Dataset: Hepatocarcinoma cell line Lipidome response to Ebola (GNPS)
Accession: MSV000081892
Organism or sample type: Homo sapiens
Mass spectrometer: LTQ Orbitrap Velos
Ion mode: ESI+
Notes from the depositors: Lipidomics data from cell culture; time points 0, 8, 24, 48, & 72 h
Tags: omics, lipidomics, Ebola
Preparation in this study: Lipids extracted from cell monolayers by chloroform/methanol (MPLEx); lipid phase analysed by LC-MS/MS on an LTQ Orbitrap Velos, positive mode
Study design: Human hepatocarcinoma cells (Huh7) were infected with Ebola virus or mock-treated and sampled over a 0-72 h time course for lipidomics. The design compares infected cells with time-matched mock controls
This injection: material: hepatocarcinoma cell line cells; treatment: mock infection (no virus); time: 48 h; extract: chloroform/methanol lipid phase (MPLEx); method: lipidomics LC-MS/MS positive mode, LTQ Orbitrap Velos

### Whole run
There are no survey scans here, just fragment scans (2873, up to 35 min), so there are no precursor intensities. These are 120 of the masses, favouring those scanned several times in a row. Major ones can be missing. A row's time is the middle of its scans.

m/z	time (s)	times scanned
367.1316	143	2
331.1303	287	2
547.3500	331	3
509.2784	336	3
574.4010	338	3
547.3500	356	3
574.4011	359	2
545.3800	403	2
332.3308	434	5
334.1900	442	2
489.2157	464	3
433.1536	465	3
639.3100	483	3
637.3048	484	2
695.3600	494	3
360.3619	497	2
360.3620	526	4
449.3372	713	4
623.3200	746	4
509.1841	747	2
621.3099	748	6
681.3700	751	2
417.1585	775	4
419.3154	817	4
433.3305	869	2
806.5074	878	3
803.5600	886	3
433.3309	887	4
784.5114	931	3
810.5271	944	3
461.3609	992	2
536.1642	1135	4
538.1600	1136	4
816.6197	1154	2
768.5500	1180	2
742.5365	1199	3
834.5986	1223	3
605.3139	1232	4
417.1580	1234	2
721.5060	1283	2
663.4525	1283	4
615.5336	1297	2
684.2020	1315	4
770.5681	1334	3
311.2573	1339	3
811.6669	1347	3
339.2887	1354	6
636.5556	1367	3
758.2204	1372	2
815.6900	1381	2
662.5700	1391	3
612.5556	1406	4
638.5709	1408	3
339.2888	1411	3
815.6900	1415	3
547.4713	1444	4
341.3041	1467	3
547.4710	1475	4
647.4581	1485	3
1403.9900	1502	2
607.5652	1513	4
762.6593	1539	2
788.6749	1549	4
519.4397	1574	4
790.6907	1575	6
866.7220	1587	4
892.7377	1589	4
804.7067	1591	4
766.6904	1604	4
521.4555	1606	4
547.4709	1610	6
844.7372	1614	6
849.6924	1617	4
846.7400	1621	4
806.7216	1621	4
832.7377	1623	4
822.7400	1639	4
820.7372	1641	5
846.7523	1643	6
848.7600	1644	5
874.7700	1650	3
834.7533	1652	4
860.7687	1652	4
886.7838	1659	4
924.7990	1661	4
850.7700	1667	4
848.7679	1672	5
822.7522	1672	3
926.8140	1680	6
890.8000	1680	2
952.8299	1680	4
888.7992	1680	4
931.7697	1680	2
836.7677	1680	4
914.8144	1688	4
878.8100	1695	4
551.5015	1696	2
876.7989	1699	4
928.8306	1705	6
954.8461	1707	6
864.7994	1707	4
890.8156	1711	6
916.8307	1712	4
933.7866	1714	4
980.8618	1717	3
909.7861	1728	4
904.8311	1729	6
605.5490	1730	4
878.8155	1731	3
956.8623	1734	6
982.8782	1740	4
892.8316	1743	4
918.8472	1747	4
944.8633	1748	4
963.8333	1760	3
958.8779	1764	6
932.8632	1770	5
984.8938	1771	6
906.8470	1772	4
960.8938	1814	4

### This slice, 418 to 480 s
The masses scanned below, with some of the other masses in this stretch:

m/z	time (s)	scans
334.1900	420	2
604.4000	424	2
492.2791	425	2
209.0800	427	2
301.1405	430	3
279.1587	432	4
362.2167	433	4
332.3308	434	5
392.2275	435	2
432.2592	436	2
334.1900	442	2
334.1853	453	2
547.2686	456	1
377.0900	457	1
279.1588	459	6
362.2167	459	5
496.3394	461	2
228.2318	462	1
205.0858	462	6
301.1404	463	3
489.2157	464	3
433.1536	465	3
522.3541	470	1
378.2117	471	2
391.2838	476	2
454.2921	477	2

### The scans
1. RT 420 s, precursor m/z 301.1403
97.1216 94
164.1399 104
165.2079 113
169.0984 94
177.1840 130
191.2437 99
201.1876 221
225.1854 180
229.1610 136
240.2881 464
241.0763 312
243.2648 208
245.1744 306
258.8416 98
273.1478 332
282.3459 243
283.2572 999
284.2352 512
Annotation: Ion formula probably C16H22NaO4+. A better scan would help confirm this. Much of the strong signal is not assigned to this ion.

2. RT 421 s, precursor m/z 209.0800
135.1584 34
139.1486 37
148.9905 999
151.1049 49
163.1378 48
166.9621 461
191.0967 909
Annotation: Ion formula probably C11H13O4+. A better scan would help confirm this. Much of the strong signal is not assigned to this ion.

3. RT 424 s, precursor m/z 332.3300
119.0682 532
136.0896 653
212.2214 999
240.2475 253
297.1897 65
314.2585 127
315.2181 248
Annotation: Ion formula probably C23H42N+. A better scan would help confirm this. Much of the strong signal is not assigned to this ion.

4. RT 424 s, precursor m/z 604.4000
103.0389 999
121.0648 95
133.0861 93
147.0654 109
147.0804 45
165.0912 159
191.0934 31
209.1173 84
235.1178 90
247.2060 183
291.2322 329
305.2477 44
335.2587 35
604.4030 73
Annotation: Small ions: 165.0912 C10H13O2+, 147.0654 C6H11O4+, 133.0861 C6H13O3+, 121.0648 C8H9O+, 103.0389 C4H7O3+. Formula: undetermined. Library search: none.

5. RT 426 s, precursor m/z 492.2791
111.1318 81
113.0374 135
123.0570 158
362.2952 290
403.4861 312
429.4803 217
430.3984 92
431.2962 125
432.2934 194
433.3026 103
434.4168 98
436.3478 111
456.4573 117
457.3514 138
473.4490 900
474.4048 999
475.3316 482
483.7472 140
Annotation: Composition C23H42NO10+; not identified further. A better scan would help confirm this. Much of the strong signal is not assigned to this ion.

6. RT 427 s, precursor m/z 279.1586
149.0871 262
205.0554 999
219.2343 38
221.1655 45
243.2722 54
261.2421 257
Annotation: Composition C16H23O4+; not identified further. A better scan would help confirm this. Much of the strong signal is not assigned to this ion.

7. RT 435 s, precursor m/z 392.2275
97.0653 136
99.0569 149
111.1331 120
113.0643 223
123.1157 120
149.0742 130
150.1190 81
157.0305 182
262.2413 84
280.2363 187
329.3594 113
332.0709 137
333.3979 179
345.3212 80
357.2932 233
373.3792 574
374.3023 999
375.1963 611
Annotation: Ion formula probably C18H34NO8+. A better scan would help confirm this. Much of the strong signal is not assigned to this ion.

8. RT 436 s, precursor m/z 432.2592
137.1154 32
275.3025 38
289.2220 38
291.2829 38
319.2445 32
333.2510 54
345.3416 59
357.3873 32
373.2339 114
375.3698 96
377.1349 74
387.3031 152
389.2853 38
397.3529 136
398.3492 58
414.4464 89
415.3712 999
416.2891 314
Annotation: Ion formula probably C21H38NO8+. A better scan would help confirm this. Much of the strong signal is not assigned to this ion.

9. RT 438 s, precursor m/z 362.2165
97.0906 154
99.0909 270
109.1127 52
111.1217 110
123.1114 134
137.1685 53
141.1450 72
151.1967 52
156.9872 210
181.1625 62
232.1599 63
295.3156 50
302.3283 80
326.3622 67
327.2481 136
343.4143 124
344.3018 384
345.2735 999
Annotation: Composition C17H32NO7+; not identified further. A better scan would help confirm this. Much of the strong signal is not assigned to this ion.

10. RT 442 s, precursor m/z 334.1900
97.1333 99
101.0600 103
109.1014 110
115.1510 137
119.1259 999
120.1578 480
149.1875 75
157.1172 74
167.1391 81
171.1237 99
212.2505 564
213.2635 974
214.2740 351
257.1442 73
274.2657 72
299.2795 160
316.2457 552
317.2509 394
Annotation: Small ions: 171.1237 C7H15N4O+, 109.1014 C8H13+, 101.0600 C5H9O2+. Formula: undetermined. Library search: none.

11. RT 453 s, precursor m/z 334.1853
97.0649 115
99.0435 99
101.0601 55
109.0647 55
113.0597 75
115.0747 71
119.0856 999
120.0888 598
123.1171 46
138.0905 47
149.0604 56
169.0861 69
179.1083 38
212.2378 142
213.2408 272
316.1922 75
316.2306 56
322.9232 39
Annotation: Small ions: 169.0861 C9H13O3+, 119.0856 C9H11+, 113.0597 C6H9O2+, 109.0647 C7H9O+, 101.0601 C5H9O2+, 97.0649 C6H9O+. Formula: undetermined. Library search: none.

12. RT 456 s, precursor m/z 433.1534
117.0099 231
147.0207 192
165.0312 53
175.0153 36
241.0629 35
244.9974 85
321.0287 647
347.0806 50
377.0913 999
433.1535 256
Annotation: Ion formula probably C19H31O7P2+. (p = 0.54).
Fragment ions:
- 147.0207: C5H8O3P+
- 165.0312: C5H10O4P+
- 244.9974: C5H11O7P2+
- 321.0287: C11H15O7P2+
- 347.0806: C14H21O6P2+ loss of C5H10O
- 377.0913: C15H23O7P2+ loss of C4H8
- 433.1535: C19H31O7P2+ precursor
Chance of each structure for C19H30O7P2 [M+H]+:
- CC(C)(C)c1ccc(OP2(=O)OCC3(COP(=O)(O)C3)CO2)c(C(C)(C)C)c1 (in silico) (16%)
- other (84%)

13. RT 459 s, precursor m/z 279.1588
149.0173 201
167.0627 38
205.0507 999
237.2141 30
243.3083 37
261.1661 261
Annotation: Composition C16H23O4+; not identified further. A better scan would help confirm this. Much of the strong signal is not assigned to this ion.

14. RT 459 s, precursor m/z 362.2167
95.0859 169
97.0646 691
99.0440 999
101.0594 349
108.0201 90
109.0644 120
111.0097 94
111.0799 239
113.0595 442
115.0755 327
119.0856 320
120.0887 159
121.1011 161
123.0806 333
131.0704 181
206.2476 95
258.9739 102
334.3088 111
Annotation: C17H32NO7+; most likely C17H28O7 as [M+NH4]+. No structure assigned. (p = 0.77).
Fragment ions:
- 95.0859: C7H11+
- 97.0646: C6H9O+
- 99.0440: C5H7O2+
- 101.0594: C5H9O2+
- 109.0644: C7H9O+
- 111.0799: C7H11O+
- 113.0595: C6H9O2+
- 115.0755: C6H11O2+
- 119.0856: C9H11+
- 121.1011: C9H13+
- 123.0806: C8H11O+
- 131.0704: C6H11O3+

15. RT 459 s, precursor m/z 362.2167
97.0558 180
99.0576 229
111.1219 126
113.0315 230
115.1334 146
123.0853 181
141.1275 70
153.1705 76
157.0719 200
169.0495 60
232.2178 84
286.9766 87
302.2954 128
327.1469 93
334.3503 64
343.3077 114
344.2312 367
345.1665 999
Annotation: Composition C17H32NO7+; not identified further. A better scan would help confirm this. Much of the strong signal is not assigned to this ion.

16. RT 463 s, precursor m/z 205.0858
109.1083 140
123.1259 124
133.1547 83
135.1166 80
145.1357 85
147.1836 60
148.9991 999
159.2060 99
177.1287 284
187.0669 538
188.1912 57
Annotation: Ion formula probably C12H13O3+. A better scan would help confirm this. Much of the strong signal is not assigned to this ion.

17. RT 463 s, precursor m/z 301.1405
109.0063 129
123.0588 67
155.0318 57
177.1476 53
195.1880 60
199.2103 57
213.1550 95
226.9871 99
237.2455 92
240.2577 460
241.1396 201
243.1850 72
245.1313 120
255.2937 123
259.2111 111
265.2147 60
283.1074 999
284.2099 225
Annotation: Composition C16H22NaO4+; not identified further. This ion alone may not settle the call. Much of the strong signal is not assigned to this ion.

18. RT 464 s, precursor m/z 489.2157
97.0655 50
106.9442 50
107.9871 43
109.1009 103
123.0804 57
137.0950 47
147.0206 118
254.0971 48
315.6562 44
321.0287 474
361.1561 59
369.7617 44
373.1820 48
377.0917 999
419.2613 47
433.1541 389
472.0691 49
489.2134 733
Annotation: Precursor loses C4H8 to 433.1541. Small ions: 123.0804 C8H11O+, 109.1009 C8H13+. Formula candidates: C24H33N4O5S+ 0.09. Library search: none.

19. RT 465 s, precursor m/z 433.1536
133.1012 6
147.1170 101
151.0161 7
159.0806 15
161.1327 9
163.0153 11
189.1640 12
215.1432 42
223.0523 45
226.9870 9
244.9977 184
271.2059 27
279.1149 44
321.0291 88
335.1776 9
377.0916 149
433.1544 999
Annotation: Precursor loses C4H8 to 377.0916. Small ions: 147.1170 C11H15+. Formula: undetermined. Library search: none.

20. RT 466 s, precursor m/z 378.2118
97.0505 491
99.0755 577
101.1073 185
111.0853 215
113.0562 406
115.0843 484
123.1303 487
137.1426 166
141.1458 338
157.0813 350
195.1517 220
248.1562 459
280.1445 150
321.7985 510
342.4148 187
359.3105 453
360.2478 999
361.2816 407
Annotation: Small ions: 101.1073 C5H13N2+, 97.0505 C3H5N4+. Formula: undetermined. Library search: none.

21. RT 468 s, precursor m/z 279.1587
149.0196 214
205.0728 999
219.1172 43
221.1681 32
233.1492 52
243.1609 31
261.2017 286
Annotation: Composition C16H23O4+; not identified further. A better scan would help confirm this. Much of the strong signal is not assigned to this ion.

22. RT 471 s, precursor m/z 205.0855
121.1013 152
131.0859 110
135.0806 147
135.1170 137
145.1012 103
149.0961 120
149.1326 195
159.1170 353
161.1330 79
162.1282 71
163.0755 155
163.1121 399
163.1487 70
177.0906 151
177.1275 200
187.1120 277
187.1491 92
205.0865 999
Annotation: Ion formula probably C12H13O3+. A better scan would help confirm this.

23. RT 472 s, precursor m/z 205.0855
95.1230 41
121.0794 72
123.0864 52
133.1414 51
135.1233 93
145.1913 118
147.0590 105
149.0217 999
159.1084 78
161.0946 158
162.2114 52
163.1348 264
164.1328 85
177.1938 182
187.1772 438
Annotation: Ion formula probably C12H13O3+. A better scan would help confirm this. Much of the strong signal is not assigned to this ion.

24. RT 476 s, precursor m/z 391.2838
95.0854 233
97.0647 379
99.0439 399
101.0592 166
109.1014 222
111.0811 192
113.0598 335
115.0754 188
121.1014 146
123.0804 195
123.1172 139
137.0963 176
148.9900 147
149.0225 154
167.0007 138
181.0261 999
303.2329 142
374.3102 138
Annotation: Ion formula probably C24H39O4+. (p = 0.56).
Fragment ions:
- 95.0854: C7H11+
- 97.0647: C6H9O+
- 99.0439: C5H7O2+
- 101.0592: C5H9O2+
- 109.1014: C8H13+
- 111.0811: C7H11O+
- 113.0598: C6H9O2+
- 115.0754: C6H11O2+
- 121.1014: C9H13+
- 123.0804: C8H11O+
- 123.1172: C9H15+
- 137.0963: C9H13O+
- 149.0225: C8H5O3+
- 303.2329: C20H31O2+ loss of C4H8O2
Chance of each structure:
- CC1=CC2CC(C)=C(CCC3(C)CCC(C(C)C(=O)O)OO3)C(C)(C)C2CC1 as [M+H]+ (10%)
- Tasnemoxide A, CC1=C(CCC(C)(O)C=CCC2(C)CCC(C(C)C(=O)O)OO2)C(C)(C)CCC1 as [M+H-H2O]+ (4%)
- other (86%)

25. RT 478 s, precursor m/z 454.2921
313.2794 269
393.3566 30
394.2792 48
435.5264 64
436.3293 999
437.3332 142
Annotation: Ion formula probably C21H45NO7P+. Much of the strong signal is not assigned to this ion.

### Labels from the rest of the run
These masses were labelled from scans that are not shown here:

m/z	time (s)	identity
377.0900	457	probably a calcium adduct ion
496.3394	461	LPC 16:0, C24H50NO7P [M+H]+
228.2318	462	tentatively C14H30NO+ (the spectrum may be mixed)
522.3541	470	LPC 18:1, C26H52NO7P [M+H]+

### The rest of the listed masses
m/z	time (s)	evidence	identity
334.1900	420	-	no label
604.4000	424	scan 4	no label
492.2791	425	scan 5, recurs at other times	probably C23H42NO10+ (the spectrum may be mixed) (perhaps background, or a peak's tail)
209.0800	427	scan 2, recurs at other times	tentatively C11H13O4+ (the spectrum may be mixed) (perhaps background, or a peak's tail)
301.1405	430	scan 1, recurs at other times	tentatively C16H22NaO4+ (the spectrum may be mixed) (perhaps background, or a peak's tail)
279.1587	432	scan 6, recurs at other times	probably C16H23O4+ (the spectrum may be mixed) (perhaps background, or a peak's tail)
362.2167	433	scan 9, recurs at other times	probably C17H32NO7+ (the spectrum may be mixed) (perhaps background, or a peak's tail)
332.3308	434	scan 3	tentatively C23H42N+ (the spectrum may be mixed)
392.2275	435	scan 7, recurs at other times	tentatively C18H34NO8+ (the spectrum may be mixed) (perhaps background, or a peak's tail)
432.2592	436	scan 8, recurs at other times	tentatively C21H38NO8+ (the spectrum may be mixed) (perhaps background, or a peak's tail)
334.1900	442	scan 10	no label
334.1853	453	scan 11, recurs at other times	no label (perhaps background, or a peak's tail)
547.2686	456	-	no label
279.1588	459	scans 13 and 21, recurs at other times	probably C16H23O4+ (the spectrum may be mixed) (perhaps background, or a peak's tail)
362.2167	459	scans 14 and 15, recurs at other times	probably C17H28O7 [M+NH4]+ (perhaps background, or a peak's tail)
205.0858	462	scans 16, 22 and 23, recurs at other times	tentatively C12H13O3+ (the spectrum may be mixed) (perhaps background, or a peak's tail)
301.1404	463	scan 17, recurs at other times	probably C16H22NaO4+ (the spectrum may be mixed) (perhaps background, or a peak's tail)
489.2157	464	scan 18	no label
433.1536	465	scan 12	tentatively C19H31O7P2+
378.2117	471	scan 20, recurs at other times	no label (perhaps background, or a peak's tail)
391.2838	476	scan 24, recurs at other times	tentatively C24H39O4+ (perhaps background, or a peak's tail)
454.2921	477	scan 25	tentatively C21H45NO7P+ (the spectrum may be mixed)